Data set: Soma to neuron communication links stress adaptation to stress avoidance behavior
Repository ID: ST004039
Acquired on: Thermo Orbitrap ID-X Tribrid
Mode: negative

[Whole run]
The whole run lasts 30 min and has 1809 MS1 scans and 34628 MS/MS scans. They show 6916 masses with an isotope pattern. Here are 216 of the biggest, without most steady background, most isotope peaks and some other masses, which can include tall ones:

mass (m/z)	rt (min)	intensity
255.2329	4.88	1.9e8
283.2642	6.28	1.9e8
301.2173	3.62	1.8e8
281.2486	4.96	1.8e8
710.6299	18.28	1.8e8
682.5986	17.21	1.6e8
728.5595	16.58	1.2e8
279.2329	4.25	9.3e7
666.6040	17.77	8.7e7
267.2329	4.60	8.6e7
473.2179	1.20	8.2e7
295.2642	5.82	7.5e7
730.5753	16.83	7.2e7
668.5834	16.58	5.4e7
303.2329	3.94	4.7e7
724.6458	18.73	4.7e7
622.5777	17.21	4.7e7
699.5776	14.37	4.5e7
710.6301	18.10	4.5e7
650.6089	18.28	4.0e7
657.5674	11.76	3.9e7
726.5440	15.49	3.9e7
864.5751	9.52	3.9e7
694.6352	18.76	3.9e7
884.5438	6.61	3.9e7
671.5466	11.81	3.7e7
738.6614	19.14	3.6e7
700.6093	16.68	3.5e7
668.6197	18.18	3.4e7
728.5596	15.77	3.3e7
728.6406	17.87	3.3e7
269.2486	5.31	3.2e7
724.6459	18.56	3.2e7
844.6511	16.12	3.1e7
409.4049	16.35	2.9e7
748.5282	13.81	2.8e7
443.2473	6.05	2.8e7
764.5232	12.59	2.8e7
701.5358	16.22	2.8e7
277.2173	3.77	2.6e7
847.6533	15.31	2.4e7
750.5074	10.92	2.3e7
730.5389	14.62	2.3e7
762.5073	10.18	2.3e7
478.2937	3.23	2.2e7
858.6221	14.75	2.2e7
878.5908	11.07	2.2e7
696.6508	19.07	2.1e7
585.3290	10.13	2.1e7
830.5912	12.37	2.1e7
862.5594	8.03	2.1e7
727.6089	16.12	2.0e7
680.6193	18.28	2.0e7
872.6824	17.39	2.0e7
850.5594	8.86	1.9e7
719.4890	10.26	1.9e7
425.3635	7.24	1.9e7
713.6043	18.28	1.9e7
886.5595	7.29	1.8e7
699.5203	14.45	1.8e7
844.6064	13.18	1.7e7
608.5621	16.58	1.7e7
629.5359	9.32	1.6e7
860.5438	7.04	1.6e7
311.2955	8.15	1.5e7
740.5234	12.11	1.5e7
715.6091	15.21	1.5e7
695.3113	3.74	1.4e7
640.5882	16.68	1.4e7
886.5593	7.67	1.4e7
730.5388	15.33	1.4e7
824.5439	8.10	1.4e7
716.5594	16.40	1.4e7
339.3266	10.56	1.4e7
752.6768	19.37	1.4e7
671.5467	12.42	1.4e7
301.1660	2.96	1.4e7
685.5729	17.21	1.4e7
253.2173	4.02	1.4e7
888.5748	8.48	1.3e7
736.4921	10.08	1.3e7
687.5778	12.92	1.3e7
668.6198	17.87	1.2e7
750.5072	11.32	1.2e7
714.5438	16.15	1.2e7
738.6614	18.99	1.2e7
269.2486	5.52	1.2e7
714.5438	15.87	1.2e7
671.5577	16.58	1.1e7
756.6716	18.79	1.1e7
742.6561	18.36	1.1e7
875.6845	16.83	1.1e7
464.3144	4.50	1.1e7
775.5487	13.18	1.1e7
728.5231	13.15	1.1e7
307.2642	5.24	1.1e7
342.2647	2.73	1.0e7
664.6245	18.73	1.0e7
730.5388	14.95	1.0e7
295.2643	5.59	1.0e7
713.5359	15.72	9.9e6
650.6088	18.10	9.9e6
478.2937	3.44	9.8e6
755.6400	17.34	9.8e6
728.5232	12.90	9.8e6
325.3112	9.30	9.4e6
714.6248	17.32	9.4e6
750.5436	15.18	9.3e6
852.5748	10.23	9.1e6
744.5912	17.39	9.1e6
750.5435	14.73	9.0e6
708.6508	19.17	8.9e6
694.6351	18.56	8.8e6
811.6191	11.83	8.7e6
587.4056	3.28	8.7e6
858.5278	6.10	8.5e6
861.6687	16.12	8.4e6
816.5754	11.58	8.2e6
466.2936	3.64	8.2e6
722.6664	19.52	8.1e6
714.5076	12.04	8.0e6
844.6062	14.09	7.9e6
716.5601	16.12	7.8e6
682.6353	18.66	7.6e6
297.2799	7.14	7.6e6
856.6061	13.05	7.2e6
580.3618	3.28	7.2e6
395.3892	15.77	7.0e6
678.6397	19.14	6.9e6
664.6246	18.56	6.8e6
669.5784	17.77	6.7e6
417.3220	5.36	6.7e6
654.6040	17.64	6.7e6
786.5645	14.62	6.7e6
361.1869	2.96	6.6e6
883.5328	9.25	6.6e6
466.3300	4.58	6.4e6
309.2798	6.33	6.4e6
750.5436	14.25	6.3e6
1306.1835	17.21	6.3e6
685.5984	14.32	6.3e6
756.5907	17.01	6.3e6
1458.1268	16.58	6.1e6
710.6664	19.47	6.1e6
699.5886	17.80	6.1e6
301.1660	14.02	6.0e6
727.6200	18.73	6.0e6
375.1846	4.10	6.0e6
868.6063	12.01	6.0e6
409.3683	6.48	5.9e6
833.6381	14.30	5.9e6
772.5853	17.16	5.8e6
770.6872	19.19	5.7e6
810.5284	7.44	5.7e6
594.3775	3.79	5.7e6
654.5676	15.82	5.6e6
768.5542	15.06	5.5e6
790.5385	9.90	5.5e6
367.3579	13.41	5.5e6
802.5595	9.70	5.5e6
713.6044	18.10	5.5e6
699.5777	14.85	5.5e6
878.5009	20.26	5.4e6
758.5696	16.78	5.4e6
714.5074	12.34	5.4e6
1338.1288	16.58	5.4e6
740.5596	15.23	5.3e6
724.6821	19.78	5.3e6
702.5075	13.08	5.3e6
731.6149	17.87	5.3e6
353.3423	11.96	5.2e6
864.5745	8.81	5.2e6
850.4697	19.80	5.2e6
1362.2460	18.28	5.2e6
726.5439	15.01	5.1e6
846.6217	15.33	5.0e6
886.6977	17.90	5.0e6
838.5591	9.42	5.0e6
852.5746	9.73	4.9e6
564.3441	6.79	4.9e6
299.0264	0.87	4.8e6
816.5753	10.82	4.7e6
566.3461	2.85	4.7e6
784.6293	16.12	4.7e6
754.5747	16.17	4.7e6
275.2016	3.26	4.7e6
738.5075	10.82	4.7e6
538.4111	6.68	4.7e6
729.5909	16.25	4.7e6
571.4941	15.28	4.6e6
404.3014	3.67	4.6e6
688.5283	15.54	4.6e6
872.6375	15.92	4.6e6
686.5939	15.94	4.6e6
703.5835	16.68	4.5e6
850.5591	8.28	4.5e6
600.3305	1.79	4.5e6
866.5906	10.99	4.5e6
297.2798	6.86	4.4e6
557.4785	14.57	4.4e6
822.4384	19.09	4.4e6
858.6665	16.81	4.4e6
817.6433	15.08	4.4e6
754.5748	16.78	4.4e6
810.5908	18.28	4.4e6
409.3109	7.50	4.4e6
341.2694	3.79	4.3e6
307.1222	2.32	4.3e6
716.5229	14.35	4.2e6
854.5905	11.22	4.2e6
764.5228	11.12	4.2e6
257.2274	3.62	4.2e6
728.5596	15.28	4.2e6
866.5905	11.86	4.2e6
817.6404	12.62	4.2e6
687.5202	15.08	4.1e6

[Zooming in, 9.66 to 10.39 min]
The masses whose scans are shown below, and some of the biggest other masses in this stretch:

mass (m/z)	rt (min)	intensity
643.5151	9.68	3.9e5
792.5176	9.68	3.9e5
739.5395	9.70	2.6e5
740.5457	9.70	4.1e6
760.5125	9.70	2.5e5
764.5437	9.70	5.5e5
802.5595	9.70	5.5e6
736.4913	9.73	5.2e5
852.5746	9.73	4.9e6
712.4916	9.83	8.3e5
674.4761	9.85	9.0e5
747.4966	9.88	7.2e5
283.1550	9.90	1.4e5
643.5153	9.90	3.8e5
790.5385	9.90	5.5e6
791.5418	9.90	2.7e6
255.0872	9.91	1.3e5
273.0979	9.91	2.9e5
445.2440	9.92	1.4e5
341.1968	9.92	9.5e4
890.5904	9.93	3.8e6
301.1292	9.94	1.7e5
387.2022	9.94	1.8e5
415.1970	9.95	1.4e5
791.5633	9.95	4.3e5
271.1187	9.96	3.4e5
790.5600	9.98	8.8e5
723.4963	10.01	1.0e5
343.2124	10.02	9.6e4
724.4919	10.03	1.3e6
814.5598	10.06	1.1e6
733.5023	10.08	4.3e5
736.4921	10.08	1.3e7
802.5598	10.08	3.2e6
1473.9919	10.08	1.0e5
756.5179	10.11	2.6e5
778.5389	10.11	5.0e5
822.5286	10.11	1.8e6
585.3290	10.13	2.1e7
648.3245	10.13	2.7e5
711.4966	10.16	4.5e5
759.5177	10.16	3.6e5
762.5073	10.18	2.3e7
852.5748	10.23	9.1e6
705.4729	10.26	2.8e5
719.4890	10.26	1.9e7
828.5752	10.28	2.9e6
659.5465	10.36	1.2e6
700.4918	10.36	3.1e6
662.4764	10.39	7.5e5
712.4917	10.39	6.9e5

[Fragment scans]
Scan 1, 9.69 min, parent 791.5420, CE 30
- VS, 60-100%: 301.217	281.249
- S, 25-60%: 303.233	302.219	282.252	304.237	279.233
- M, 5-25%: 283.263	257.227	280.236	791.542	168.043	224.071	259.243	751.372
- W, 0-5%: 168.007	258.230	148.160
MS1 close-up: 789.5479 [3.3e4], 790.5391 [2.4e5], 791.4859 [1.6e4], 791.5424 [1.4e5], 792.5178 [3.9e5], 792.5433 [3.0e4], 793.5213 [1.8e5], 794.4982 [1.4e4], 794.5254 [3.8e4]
Likely the lipid PE 40:6 (C45H78NO8P, [M-H]-). What was isolated is the M+1 isotope of that ion. (p = 0.84)

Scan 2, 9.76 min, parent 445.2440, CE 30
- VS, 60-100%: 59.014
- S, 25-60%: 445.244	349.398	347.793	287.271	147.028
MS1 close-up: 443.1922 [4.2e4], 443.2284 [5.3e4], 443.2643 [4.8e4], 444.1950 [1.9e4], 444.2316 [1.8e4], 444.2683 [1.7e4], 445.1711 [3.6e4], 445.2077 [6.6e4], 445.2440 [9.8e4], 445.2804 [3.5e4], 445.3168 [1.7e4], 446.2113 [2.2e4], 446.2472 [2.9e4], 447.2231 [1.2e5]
Tentative composition C22H37O9-. This scan alone may not settle the call. The spectrum may be mixed.

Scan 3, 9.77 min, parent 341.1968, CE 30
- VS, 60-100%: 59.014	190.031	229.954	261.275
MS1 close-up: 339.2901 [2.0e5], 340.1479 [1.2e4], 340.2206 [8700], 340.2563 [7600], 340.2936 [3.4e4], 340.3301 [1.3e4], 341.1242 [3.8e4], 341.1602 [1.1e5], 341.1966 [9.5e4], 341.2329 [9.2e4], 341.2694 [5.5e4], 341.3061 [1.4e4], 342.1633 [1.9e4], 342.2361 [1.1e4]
Tentative composition C18H29O6-. The spectrum may be mixed.

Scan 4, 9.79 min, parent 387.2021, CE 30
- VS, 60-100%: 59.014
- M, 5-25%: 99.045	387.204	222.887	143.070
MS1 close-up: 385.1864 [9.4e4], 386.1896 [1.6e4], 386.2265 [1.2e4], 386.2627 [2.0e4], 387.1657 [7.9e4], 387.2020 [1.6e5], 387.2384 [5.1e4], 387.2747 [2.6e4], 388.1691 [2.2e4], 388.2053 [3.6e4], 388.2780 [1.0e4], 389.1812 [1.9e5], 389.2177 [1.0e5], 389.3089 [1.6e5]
Tentative composition C19H31O8-. (p = 0.90).
Annotated peaks: 59.014 = C2H3O2-; 99.045 = C5H7O2-; 387.204 = C19H31O8- (precursor)

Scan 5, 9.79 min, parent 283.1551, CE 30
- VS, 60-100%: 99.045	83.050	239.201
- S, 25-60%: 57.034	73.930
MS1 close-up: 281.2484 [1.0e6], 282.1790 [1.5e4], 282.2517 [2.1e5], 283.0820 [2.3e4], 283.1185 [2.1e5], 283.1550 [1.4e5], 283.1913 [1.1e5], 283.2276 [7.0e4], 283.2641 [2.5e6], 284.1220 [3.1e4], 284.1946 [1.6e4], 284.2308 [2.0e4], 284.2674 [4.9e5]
Composition C15H23O5-; not identified further. This scan alone may not settle the call. (p = 0.97) The spectrum may be mixed.
Annotated peaks: 57.034 = C3H5O-; 83.050 = C5H7O-; 99.045 = C5H7O2-

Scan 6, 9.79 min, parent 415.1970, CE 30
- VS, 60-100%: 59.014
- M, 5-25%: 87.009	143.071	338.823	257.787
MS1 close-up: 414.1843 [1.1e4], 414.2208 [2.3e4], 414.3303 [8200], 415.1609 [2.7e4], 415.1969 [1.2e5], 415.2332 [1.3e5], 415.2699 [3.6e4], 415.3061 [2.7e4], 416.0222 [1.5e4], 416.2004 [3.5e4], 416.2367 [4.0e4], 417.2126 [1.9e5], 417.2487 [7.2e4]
Tentative composition C20H31O9-. (p = 0.71) The spectrum may be mixed.
Annotated peaks: 59.014 = C2H3O2-; 87.009 = C3H3O3-; 143.071 = C7H11O3-

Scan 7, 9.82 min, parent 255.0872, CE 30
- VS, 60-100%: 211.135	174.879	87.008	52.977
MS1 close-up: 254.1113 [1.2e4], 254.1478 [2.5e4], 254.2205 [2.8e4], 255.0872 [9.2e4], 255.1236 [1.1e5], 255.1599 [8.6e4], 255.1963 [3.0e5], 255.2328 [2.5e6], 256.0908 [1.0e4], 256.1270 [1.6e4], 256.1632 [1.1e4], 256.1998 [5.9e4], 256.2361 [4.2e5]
Composition C12H15O6-; not identified further. The spectrum may be mixed.

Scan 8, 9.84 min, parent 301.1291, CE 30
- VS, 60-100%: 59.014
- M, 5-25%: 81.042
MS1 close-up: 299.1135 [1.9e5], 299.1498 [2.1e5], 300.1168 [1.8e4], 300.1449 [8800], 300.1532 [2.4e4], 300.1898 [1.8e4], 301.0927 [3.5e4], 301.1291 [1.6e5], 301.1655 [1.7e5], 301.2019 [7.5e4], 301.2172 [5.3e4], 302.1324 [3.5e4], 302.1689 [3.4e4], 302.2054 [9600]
Composition C14H21O7-; not identified further. This scan alone may not settle the call. (p = 0.96) The spectrum may be mixed.
Annotated peaks: 59.014 = C2H3O2-

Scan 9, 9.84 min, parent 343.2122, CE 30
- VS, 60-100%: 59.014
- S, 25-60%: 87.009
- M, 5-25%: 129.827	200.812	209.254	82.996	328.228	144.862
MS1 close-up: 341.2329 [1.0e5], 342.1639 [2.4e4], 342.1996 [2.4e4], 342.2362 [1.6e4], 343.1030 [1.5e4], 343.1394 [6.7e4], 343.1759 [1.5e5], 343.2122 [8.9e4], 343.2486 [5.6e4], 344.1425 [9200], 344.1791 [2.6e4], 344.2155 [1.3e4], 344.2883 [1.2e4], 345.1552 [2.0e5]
Tentative composition C18H31O6-. (p = 0.72) The spectrum may be mixed.
Annotated peaks: 59.014 = C2H3O2-; 87.009 = C3H3O3-

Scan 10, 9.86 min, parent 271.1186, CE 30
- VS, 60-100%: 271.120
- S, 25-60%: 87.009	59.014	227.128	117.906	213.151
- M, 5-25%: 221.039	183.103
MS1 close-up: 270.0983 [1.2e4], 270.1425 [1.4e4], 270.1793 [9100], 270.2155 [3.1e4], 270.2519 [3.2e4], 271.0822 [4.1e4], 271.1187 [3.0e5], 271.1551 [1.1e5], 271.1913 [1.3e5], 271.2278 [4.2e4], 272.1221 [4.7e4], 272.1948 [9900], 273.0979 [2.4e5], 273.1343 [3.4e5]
Composition C13H19O6-; not identified further. This scan alone may not settle the call. The spectrum may be mixed.

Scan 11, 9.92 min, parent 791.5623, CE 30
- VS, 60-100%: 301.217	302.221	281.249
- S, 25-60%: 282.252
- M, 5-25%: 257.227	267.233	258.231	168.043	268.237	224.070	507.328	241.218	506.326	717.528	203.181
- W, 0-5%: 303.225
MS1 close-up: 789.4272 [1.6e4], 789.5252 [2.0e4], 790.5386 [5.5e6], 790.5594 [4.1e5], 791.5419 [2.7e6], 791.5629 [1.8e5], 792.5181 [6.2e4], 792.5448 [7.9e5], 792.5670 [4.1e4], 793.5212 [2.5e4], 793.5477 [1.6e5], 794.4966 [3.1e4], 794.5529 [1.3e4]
Composition C42H81NO10P-; not identified further. (p = 0.96) Class: Glycerophospholipids. What was isolated is the M+1 isotope of that ion. The spectrum may be mixed.

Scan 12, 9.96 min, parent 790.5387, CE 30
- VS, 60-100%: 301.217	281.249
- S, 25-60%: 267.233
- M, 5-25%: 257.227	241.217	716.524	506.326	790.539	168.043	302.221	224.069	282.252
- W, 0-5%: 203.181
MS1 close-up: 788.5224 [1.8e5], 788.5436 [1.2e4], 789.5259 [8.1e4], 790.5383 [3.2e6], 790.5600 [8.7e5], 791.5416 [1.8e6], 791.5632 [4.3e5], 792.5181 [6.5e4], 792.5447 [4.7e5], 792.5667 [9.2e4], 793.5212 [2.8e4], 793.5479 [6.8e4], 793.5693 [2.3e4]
Composition C45H77NO8P-; not identified further. (p = 1.00). Class: Glycerophospholipids.
Annotated peaks: 168.043 = C4H11NO4P-; 203.181 = C15H23-; 224.069 = C7H15NO5P-; 241.217 = C15H29O2-; 257.227 = C19H29-; 267.233 = C17H31O2-; 281.249 = C18H33O2-; 301.217 = C20H29O2-; 506.326 = C25H49NO7P-; 790.539 = C45H77NO8P- (precursor)

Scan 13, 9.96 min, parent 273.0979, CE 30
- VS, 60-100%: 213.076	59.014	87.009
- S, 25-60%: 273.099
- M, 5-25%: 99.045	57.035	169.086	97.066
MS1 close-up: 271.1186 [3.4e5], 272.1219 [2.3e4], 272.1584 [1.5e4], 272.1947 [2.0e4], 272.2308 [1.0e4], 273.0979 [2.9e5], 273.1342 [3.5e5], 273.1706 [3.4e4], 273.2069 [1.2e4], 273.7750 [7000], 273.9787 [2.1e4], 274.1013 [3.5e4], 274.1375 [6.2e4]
Composition C12H17O7-; not identified further. (p = 0.99) The spectrum may be mixed.
Annotated peaks: 57.035 = C3H5O-; 59.014 = C2H3O2-; 87.009 = C3H3O3-; 97.066 = C6H9O-; 99.045 = C5H7O2-; 169.086 = C9H13O3-; 273.099 = C12H17O7- (precursor)

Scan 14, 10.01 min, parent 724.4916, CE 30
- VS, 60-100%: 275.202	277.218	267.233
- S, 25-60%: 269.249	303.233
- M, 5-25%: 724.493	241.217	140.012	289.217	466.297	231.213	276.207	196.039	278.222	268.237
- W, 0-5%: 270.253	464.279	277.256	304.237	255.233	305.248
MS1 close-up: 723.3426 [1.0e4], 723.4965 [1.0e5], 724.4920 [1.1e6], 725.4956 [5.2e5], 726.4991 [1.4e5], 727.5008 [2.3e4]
phosphatidylethanolamine; PE 35:4; C40H72NO8P; [M-H]-.
Annotated peaks: 140.012 = C2H7NO4P-; 241.217 = C15H29O2-; 267.233 = C17H31O2-; 269.249 = C17H33O2-; 275.202 = C18H27O2-; 277.218 = C18H29O2-; 289.217 = C19H29O2-; 303.233 = C20H31O2-; 464.279 = C22H43NO7P-; 724.493 = C40H71NO8P- (precursor)

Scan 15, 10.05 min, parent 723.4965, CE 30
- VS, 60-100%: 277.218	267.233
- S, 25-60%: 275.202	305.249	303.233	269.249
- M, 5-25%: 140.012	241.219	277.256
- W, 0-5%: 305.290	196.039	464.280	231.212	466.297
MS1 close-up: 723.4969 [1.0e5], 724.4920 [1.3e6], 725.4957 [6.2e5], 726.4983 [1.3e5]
Ion C41H72O8P-, likely [M-H]- of C41H73O8P; structure open. (p = 0.81). Class: Glycerophospholipids.
Annotated peaks: 140.012 = C6H4O4-•; 267.233 = C17H31O2-; 269.249 = C17H33O2-; 275.202 = C18H27O2-; 277.218 = C18H29O2-; 303.233 = C20H31O2-; 305.249 = C20H33O2-
Ranked candidates for C41H73O8P [M-H]-: CCC=CCC=CCC=CCCCCCCCCCC(=O)OC(COC(=O)CCCCCCCC=CCCCCCCC)COP(=O)(O)OC: 0.22; CCC=CCC=CCC=CCCCCCCCC(=O)OC(COC(=O)CCCCCCCC=CCCCCCCCCC)COP(=O)(O)OC: 0.18; CCC=CCC=CCC=CCCCCCCCC(=O)OC(COC(=O)CCCCCCCC=CCCCCCCCC)COP(=O)(O)OCC: 0.06; something else: 0.54

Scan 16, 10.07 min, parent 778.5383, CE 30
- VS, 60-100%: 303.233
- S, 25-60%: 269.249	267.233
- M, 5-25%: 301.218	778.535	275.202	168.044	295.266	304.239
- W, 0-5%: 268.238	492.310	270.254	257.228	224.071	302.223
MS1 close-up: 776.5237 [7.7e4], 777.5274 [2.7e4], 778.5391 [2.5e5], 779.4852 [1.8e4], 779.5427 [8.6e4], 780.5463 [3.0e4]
Composition C44H77NO8P-; not identified further. (p = 0.99). Class: Glycerophospholipids.
Annotated peaks: 168.044 = C4H11NO4P-; 257.228 = C19H29-; 267.233 = C17H31O2-; 269.249 = C17H33O2-; 275.202 = C18H27O2-; 301.218 = C20H29O2-; 303.233 = C20H31O2-; 492.310 = C24H47NO7P-; 778.535 = C44H77NO8P- (precursor)

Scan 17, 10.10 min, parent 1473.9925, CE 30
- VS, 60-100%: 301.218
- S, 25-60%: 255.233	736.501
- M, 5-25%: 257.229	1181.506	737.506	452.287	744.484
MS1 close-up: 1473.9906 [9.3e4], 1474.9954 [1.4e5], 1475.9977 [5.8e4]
Tentatively the lipid PE 36:5 (C41H72NO8P, [2M-H]-). Another ion of the same compound would help confirm this. (p = 0.65).
Annotated peaks: 255.233 = C16H31O2-; 452.287 = C21H42NO9-

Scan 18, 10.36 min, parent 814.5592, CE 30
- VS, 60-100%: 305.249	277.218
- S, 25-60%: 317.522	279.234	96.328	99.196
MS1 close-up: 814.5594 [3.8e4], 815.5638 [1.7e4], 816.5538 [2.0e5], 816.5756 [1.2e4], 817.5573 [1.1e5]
Tentative composition C44H81NO10P-.
Annotated peaks: 277.218 = C18H29O2-; 305.249 = C20H33O2-

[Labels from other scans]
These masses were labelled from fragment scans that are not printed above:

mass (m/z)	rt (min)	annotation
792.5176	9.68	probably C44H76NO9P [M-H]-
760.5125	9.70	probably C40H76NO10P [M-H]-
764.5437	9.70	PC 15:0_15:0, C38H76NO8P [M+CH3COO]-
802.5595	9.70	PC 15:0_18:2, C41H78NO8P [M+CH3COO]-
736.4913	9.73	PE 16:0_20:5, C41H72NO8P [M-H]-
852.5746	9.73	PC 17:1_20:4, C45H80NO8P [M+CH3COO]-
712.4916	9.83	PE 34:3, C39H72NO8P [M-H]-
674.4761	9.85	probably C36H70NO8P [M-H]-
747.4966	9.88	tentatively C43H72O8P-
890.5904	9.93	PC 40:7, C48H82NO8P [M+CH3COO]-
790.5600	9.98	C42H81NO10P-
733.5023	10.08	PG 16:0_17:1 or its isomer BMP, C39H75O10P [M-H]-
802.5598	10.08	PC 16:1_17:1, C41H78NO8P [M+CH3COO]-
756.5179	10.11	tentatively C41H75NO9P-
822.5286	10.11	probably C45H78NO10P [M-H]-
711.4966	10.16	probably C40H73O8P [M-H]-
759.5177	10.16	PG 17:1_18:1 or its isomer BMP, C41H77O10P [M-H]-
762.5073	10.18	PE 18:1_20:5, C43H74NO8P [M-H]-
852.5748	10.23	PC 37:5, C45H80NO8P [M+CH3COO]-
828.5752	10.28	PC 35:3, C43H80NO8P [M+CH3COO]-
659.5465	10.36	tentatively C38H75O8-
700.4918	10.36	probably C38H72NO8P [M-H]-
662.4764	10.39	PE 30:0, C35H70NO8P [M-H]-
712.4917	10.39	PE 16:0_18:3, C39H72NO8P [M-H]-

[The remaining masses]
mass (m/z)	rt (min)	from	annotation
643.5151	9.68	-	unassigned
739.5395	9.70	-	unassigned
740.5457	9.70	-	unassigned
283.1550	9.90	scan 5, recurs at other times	probably C15H23O5- (the spectrum may be mixed) (perhaps background, or a peak's tail)
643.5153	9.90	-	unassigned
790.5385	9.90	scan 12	C45H77NO8P-
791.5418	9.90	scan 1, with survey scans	probably an isotope peak of 790.5385
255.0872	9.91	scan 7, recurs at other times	probably C12H15O6- (the spectrum may be mixed) (perhaps background, or a peak's tail)
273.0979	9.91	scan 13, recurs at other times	C12H17O7- (the spectrum may be mixed) (perhaps background, or a peak's tail)
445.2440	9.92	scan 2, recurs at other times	tentatively C22H37O9- (the spectrum may be mixed) (perhaps background, or a peak's tail)
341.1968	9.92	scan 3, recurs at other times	tentatively C18H29O6- (the spectrum may be mixed) (perhaps background, or a peak's tail)
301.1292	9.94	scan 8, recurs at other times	probably C14H21O7- (the spectrum may be mixed) (perhaps background, or a peak's tail)
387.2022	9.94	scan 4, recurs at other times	tentatively C19H31O8- (perhaps background, or a peak's tail)
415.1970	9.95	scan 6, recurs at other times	tentatively C20H31O9- (the spectrum may be mixed) (perhaps background, or a peak's tail)
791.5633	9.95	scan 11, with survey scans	probably an isotope peak of 790.5600
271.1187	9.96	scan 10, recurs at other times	probably C13H19O6- (the spectrum may be mixed) (perhaps background, or a peak's tail)
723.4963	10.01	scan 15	probably C41H73O8P [M-H]-
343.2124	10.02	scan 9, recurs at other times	tentatively C18H31O6- (the spectrum may be mixed) (perhaps background, or a peak's tail)
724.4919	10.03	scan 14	PE 35:4, C40H72NO8P [M-H]-
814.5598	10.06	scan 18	tentatively C44H81NO10P-
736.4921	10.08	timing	probably [M-H]- of the molecule that gives 1473.9919 (tentatively PE 36:5)
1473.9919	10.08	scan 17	tentatively PE 36:5, C41H72NO8P [2M-H]-
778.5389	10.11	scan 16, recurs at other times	C44H77NO8P- (perhaps background, or a peak's tail)
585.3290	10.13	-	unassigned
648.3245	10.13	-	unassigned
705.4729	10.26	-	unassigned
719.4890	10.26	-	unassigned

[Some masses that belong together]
- At 10.08 min, 2 masses probably come from one molecule, tentatively PE 36:5 (C41H72NO8P): 1473.9919 [2M-H]- and 736.4921 [M-H]-.